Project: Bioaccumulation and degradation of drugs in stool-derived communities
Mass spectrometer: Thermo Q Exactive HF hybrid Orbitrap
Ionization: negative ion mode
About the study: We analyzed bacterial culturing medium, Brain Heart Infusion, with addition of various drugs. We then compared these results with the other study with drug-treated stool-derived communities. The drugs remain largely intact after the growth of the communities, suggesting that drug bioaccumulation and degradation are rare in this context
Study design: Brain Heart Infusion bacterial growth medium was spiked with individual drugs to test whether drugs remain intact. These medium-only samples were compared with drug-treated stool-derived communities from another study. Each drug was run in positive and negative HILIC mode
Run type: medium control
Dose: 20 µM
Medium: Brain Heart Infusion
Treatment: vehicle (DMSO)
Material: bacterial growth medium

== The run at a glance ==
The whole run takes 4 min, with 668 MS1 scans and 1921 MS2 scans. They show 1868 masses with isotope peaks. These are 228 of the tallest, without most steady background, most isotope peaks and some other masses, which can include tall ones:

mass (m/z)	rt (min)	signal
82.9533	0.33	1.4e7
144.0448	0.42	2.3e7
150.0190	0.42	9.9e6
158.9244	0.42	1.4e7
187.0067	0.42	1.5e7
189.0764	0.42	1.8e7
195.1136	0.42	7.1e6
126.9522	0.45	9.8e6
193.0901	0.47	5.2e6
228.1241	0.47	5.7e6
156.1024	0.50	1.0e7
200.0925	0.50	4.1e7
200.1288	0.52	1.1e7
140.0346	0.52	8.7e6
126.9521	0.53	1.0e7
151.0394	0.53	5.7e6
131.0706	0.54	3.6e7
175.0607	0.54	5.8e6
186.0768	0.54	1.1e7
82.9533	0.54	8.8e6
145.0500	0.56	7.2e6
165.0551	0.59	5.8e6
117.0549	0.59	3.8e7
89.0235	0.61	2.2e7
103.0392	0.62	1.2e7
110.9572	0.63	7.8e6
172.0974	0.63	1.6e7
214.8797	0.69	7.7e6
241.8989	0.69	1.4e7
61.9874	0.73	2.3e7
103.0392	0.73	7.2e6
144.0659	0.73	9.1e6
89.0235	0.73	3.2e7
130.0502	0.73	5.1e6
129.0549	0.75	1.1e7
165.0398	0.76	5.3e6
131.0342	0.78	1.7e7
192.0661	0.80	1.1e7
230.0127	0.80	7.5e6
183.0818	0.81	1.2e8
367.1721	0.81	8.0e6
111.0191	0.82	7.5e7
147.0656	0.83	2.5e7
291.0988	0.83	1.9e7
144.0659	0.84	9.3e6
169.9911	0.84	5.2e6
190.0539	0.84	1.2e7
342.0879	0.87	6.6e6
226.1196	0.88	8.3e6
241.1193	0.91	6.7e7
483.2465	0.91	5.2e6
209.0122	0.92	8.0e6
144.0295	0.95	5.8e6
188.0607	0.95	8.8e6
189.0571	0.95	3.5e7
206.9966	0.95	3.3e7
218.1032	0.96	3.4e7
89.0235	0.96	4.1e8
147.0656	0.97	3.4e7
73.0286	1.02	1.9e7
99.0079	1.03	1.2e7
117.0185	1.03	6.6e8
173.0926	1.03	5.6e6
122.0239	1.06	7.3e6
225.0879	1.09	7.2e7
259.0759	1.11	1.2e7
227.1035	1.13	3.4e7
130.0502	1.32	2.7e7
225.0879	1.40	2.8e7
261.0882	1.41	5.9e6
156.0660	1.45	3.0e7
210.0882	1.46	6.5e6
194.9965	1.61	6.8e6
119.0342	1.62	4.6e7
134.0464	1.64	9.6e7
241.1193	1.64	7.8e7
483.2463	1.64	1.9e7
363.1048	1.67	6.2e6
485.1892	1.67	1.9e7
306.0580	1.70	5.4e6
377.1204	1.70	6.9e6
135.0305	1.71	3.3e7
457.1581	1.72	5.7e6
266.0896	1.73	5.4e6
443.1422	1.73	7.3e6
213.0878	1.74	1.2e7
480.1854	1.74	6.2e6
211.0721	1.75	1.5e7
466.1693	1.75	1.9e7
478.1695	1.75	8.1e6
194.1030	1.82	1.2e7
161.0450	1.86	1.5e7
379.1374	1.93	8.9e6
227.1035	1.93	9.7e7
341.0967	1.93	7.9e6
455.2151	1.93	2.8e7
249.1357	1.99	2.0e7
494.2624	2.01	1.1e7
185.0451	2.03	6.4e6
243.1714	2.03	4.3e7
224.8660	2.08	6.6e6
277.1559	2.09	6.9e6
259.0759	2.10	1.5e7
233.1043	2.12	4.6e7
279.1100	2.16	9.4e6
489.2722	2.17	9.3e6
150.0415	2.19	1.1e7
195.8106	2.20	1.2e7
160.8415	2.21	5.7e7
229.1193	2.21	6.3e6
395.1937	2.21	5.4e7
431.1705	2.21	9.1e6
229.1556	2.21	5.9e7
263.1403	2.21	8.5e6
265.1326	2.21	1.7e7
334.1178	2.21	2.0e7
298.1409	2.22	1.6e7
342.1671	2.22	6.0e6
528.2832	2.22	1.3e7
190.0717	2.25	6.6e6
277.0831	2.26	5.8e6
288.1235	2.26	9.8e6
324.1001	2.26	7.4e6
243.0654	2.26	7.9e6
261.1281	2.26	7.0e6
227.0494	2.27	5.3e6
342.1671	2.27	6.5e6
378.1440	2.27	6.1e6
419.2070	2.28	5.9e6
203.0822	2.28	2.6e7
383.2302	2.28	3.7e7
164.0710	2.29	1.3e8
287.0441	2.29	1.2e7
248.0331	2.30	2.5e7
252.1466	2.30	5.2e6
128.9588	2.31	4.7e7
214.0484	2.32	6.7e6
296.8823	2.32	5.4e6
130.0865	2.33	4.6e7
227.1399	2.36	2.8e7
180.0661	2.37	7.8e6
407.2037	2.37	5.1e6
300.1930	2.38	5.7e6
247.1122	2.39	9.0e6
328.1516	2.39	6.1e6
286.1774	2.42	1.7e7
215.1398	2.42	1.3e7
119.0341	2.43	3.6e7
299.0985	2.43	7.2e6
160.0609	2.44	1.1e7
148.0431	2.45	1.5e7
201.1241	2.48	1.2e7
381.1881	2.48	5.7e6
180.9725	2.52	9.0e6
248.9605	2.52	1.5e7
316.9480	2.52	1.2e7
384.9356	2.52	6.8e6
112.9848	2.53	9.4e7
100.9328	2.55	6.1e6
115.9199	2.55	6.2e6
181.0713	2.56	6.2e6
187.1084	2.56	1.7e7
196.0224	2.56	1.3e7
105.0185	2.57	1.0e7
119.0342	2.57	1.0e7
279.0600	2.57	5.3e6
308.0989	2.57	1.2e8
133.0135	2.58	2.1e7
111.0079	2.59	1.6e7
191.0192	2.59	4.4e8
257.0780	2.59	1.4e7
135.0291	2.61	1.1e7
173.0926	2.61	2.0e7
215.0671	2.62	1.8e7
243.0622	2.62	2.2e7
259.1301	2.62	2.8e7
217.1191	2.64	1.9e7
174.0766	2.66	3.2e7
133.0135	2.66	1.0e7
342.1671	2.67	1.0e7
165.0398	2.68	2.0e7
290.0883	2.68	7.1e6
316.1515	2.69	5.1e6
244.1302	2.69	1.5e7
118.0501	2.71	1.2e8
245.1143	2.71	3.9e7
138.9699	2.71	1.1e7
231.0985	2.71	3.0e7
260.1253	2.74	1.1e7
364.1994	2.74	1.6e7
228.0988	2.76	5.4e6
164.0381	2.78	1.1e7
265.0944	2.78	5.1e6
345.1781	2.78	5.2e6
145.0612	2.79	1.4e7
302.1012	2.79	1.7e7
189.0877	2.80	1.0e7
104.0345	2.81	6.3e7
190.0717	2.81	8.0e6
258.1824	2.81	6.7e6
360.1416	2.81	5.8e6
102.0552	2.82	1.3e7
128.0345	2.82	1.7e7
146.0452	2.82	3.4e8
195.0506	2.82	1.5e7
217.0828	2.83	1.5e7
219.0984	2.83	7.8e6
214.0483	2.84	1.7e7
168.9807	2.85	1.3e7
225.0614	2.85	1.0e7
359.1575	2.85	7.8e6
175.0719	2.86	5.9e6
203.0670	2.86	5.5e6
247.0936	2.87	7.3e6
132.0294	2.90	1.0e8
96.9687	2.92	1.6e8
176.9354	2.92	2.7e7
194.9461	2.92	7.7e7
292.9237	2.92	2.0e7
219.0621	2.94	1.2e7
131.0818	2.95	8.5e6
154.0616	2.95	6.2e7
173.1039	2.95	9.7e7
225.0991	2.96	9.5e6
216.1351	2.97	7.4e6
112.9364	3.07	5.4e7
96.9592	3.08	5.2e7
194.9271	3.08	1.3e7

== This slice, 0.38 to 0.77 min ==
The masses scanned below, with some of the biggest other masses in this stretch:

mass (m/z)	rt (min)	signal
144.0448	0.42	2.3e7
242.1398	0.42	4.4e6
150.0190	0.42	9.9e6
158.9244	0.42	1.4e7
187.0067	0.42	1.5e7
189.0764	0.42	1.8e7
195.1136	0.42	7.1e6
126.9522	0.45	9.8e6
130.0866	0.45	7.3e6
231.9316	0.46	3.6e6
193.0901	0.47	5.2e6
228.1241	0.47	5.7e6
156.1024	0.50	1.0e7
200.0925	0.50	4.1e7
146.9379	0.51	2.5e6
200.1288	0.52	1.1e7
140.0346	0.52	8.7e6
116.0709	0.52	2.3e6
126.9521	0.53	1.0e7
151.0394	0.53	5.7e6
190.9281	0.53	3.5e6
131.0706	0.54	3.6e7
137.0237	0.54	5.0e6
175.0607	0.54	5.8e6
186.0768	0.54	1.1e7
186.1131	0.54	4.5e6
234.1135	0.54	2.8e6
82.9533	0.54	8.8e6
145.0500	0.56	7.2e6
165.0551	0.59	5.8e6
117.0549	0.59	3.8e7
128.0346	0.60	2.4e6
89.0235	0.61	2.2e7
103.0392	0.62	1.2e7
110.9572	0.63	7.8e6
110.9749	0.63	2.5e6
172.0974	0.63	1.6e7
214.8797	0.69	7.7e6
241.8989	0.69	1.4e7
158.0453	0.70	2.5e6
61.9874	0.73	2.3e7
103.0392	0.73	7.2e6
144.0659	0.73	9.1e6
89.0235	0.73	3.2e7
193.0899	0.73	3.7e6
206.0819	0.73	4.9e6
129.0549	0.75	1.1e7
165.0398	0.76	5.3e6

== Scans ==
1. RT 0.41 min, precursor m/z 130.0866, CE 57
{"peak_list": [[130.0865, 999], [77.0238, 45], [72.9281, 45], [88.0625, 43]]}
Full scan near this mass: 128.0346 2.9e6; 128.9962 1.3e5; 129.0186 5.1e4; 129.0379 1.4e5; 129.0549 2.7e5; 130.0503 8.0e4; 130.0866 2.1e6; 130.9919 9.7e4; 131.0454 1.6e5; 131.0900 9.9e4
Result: Best ion formula, uncertain: C6H12NO2-.

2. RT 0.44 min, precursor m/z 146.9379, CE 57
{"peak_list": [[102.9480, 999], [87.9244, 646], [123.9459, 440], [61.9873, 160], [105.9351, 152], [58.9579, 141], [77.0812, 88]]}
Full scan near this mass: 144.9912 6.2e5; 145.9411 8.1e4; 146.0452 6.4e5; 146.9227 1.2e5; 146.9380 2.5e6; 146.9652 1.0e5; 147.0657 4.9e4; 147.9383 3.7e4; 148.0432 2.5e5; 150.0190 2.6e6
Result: Likely inorganic or metal-containing ion.

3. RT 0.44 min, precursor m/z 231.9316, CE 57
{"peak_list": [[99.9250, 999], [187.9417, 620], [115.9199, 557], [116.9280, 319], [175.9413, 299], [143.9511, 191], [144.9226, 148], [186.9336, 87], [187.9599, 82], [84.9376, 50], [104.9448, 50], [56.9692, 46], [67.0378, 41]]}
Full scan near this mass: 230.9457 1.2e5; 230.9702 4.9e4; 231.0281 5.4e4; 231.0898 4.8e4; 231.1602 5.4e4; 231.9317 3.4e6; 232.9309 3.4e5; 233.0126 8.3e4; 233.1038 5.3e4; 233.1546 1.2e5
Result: Likely inorganic or metal-containing ion.

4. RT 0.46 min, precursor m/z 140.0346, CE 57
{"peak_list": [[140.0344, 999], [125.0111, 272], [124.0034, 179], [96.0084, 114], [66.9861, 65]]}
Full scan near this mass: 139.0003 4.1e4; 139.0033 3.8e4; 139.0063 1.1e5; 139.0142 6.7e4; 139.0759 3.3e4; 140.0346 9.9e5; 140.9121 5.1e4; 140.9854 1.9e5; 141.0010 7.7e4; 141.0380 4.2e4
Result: Ion C6H6NO3-, likely [M-H]- of C6H7NO3; structure open.
Annotated peaks: 96.0084: C4H2NO2- (C2H4O lost); 140.0344: C6H6NO3- (precursor)

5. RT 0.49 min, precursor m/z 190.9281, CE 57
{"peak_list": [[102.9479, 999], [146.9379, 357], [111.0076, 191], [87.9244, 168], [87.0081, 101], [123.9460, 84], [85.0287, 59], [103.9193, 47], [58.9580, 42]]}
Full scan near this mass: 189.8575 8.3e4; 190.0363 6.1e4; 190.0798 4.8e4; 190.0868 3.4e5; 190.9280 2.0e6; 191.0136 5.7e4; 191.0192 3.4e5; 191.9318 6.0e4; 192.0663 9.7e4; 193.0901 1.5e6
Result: Likely inorganic or metal-containing ion.

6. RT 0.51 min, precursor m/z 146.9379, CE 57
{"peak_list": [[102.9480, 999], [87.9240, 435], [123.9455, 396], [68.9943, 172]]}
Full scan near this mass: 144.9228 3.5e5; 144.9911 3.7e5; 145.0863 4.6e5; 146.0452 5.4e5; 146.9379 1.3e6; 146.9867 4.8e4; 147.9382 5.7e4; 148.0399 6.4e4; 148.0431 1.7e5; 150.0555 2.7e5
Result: Probably not a sample metabolite as such: iron adduct ion, FeC2H3O4-.

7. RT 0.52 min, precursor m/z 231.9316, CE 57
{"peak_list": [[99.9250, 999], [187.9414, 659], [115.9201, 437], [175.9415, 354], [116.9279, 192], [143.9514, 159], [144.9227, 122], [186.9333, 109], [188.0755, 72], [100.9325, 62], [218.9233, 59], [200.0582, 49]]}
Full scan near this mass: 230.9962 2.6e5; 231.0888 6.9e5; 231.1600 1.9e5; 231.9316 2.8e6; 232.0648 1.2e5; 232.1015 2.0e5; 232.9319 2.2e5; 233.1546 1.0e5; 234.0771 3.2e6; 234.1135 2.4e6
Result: Likely inorganic or metal-containing ion.

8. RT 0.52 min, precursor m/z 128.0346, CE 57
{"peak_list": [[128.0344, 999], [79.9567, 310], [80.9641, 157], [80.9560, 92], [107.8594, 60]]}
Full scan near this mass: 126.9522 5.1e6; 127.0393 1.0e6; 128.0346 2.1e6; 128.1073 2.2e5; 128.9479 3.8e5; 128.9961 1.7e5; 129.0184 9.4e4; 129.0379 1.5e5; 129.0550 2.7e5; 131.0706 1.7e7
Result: Best ion formula, uncertain: C5H6NO3-.

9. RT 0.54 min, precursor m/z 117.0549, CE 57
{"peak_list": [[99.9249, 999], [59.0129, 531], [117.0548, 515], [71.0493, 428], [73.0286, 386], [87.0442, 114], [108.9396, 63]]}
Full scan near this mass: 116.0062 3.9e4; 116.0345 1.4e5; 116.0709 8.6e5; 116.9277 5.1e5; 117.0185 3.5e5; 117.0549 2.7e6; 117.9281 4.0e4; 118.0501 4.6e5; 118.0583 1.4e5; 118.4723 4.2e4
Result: The ion is C5H9O3-.
Annotated peaks: 59.0129: C2H3O2- (C3H6O lost); 71.0493: C4H7O- (CH2O2 lost); 73.0286: C3H5O2- (C2H4O lost); 87.0442: C4H7O2- (CH2O lost); 117.0548: C5H9O3- (precursor)

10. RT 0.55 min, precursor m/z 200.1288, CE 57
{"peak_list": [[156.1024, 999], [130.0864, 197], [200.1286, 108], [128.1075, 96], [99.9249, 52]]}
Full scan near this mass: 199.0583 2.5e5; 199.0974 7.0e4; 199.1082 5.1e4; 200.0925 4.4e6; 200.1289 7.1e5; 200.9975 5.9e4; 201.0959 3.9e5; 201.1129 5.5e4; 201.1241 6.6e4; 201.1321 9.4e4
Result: Ion C10H18NO3-, likely [M-H]- of C10H19NO3; structure open. Likely class: Carboxylic acids and derivatives. The spectrum may be mixed.
Annotated peaks: 128.1075: C7H14NO- (C3H4O2 lost); 130.0864: C6H12NO2- (C4H6O lost); 156.1024: C8H14NO2- (C2H4O lost); 200.1286: C10H18NO3- (precursor)

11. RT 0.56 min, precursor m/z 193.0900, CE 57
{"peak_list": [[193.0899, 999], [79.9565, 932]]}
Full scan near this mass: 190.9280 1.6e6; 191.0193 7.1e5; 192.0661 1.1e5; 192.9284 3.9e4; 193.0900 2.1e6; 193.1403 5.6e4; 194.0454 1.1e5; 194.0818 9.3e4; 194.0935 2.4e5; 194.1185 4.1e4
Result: Tentatively octane-1-sulfonic acid, CCCCCCCCS(=O)(=O)O (C8H18O3S, [M-H]-). Likely class: Organic sulfonic acids and derivatives. This scan alone may not settle the call.
Structure candidates for C8H18O3S [M-H]-, most likely first: octane-1-sulfonic acid, CCCCCCCCS(=O)(=O)O, p=0.63; not listed, p=0.37

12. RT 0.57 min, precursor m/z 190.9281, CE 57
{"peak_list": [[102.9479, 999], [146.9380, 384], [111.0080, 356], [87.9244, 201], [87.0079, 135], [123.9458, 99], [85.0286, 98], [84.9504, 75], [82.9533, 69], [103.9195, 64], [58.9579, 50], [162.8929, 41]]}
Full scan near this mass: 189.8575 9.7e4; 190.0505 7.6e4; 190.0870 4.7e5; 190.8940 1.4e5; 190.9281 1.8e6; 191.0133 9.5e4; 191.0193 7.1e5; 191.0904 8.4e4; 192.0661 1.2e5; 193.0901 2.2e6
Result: Likely inorganic or metal-containing ion.

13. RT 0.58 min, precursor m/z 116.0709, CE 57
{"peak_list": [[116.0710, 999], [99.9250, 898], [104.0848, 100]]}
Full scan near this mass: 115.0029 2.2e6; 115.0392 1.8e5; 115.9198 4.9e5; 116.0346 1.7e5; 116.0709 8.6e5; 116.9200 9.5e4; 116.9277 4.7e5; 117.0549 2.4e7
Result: The ion is C5H10NO2-. This scan alone may not settle the call.

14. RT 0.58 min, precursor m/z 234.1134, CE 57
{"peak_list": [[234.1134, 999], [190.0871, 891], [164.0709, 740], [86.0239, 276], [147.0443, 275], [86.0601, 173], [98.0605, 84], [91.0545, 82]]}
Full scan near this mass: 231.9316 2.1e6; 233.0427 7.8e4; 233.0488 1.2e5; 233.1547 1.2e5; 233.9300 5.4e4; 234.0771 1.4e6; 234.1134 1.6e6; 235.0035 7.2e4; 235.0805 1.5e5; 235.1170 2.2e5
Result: Likely Phe-C4:0, CCCC(=O)NC(Cc1ccccc1)C(=O)O (C13H17NO3, [M-H]-). Likely class: Carboxylic acids and derivatives.
Annotated peaks: 86.0239: C3H4NO2- (C10H12O lost); 86.0601: C4H8NO- (piece *NC(=O)CCC); 91.0545: C7H7- (piece *Cc1ccccc1); 98.0605: C5H8NO- (C8H8O2 lost); 147.0443: C9H7O2- (piece *C(Cc1ccccc1)C(=O)O); 164.0709: C9H10NO2- (piece *NC(Cc1ccccc1)C(=O)O); 190.0871: C11H12NO2- (C2H4O lost); 234.1134: C13H16NO3- (precursor)
Structure candidates for C13H17NO3 [M-H]-, most likely first: Phe-C4:0, CCCC(=O)NC(Cc1ccccc1)C(=O)O, p=0.80; 2-(2-methylpropanoylamino)-3-phenylpropanoic acid, CC(C)C(=O)NC(Cc1ccccc1)C(=O)O, p=0.10; not listed, p=0.10

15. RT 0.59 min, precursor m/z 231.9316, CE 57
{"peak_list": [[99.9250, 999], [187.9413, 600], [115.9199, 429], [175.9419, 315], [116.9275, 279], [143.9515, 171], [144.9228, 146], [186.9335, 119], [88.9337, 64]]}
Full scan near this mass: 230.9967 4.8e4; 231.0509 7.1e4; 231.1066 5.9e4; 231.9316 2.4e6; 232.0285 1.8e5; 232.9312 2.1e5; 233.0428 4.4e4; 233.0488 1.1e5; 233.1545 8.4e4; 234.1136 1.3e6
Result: Likely inorganic or metal-containing ion.

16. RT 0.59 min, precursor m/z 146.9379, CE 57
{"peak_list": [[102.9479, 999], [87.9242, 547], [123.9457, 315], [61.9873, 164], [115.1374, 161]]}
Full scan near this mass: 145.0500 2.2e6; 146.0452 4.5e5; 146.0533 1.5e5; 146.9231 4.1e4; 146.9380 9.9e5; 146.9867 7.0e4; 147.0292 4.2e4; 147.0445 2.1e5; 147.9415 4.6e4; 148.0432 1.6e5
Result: Likely inorganic or metal-containing ion.

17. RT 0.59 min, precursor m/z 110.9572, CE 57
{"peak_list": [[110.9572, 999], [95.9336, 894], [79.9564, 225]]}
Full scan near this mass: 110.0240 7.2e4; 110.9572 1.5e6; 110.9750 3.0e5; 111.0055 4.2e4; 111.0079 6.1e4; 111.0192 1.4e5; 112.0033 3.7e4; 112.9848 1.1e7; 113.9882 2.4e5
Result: Tentatively (sulfanylsulfonyl)methane, CS(=O)(=O)S (CH4O2S2, [M-H]-). Likely class: Sulfonyls.
Structure candidates for CH4O2S2 [M-H]-, most likely first: (sulfanylsulfonyl)methane, CS(=O)(=O)S, p=0.53; sulfinosulfanylmethane, CSS(=O)O, p=0.14; not listed, p=0.33

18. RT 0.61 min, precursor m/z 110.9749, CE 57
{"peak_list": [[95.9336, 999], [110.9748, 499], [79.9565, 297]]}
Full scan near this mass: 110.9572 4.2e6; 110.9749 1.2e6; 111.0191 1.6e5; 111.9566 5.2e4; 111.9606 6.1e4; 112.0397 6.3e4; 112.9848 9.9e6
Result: Likely inorganic or metal-containing ion. The spectrum may be mixed.

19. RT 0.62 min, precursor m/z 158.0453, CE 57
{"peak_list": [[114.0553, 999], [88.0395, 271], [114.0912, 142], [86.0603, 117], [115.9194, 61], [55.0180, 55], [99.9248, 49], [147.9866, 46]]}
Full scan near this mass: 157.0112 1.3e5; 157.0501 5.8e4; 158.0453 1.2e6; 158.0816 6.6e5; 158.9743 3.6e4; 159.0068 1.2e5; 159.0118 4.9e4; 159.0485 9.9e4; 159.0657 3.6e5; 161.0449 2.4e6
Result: Ion C6H8NO4-, likely [M-H]- of C6H9NO4; structure open.
Annotated peaks: 55.0180: C3H3O- (C3H5NO3 lost); 86.0603: C4H8NO- (C2O3 lost); 88.0395: C3H6NO2- (C3H2O2 lost); 114.0553: C5H8NO2- (CO2 lost)
Structure candidates for C6H9NO4 [M-H]-, most likely first: 2-(2-oxopropanoylamino)propanoic acid, CC(=O)C(=O)NC(C)C(=O)O, p=0.30; not listed, p=0.70

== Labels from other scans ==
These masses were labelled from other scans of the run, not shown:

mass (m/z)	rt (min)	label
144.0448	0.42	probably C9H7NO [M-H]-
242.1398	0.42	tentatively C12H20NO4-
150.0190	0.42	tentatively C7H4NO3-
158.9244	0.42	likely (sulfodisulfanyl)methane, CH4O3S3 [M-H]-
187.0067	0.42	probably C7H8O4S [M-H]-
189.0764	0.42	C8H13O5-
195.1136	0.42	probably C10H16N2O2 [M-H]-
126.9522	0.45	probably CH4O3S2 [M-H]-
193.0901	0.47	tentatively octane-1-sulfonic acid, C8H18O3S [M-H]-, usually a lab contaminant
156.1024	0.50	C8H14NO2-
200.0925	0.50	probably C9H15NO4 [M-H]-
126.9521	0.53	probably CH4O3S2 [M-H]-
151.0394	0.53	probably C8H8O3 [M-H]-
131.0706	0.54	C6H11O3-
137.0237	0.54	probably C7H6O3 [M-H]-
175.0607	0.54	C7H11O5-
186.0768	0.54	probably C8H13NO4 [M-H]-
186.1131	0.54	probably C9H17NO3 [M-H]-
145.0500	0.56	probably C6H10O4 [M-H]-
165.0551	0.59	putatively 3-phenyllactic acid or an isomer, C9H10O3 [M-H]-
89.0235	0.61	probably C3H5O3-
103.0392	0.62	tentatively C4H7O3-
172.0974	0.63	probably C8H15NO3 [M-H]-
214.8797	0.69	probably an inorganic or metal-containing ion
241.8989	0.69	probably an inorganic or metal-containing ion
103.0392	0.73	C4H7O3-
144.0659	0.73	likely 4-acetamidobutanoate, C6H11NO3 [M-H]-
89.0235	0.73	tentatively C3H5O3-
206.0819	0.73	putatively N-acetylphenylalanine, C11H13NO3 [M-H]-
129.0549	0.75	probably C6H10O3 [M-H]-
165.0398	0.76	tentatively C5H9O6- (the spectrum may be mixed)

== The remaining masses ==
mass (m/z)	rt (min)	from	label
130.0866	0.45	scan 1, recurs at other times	tentatively C6H12NO2- (perhaps background, or a peak's tail)
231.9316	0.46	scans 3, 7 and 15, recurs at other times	probably an inorganic or metal-containing ion (perhaps background, or a peak's tail)
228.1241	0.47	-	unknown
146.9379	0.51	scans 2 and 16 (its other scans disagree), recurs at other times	probably an inorganic or metal-containing ion (perhaps background, or a peak's tail)
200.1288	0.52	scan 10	probably C10H19NO3 [M-H]- (the spectrum may be mixed)
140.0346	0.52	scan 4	probably C6H7NO3 [M-H]-
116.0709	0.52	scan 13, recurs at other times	probably C5H10NO2- (perhaps background, or a peak's tail)
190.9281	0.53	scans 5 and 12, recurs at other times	probably an inorganic or metal-containing ion (perhaps background, or a peak's tail)
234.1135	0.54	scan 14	likely Phe-C4:0, C13H17NO3 [M-H]-
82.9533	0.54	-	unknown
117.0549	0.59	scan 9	C5H9O3-
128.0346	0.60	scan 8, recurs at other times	tentatively C5H6NO3- (perhaps background, or a peak's tail)
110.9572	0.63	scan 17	tentatively (sulfanylsulfonyl)methane, CH4O2S2 [M-H]-
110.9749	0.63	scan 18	probably an inorganic or metal-containing ion
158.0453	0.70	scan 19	probably C6H9NO4 [M-H]-
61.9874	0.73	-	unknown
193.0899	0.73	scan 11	tentatively octane-1-sulfonic acid, C8H18O3S [M-H]-, usually a lab contaminant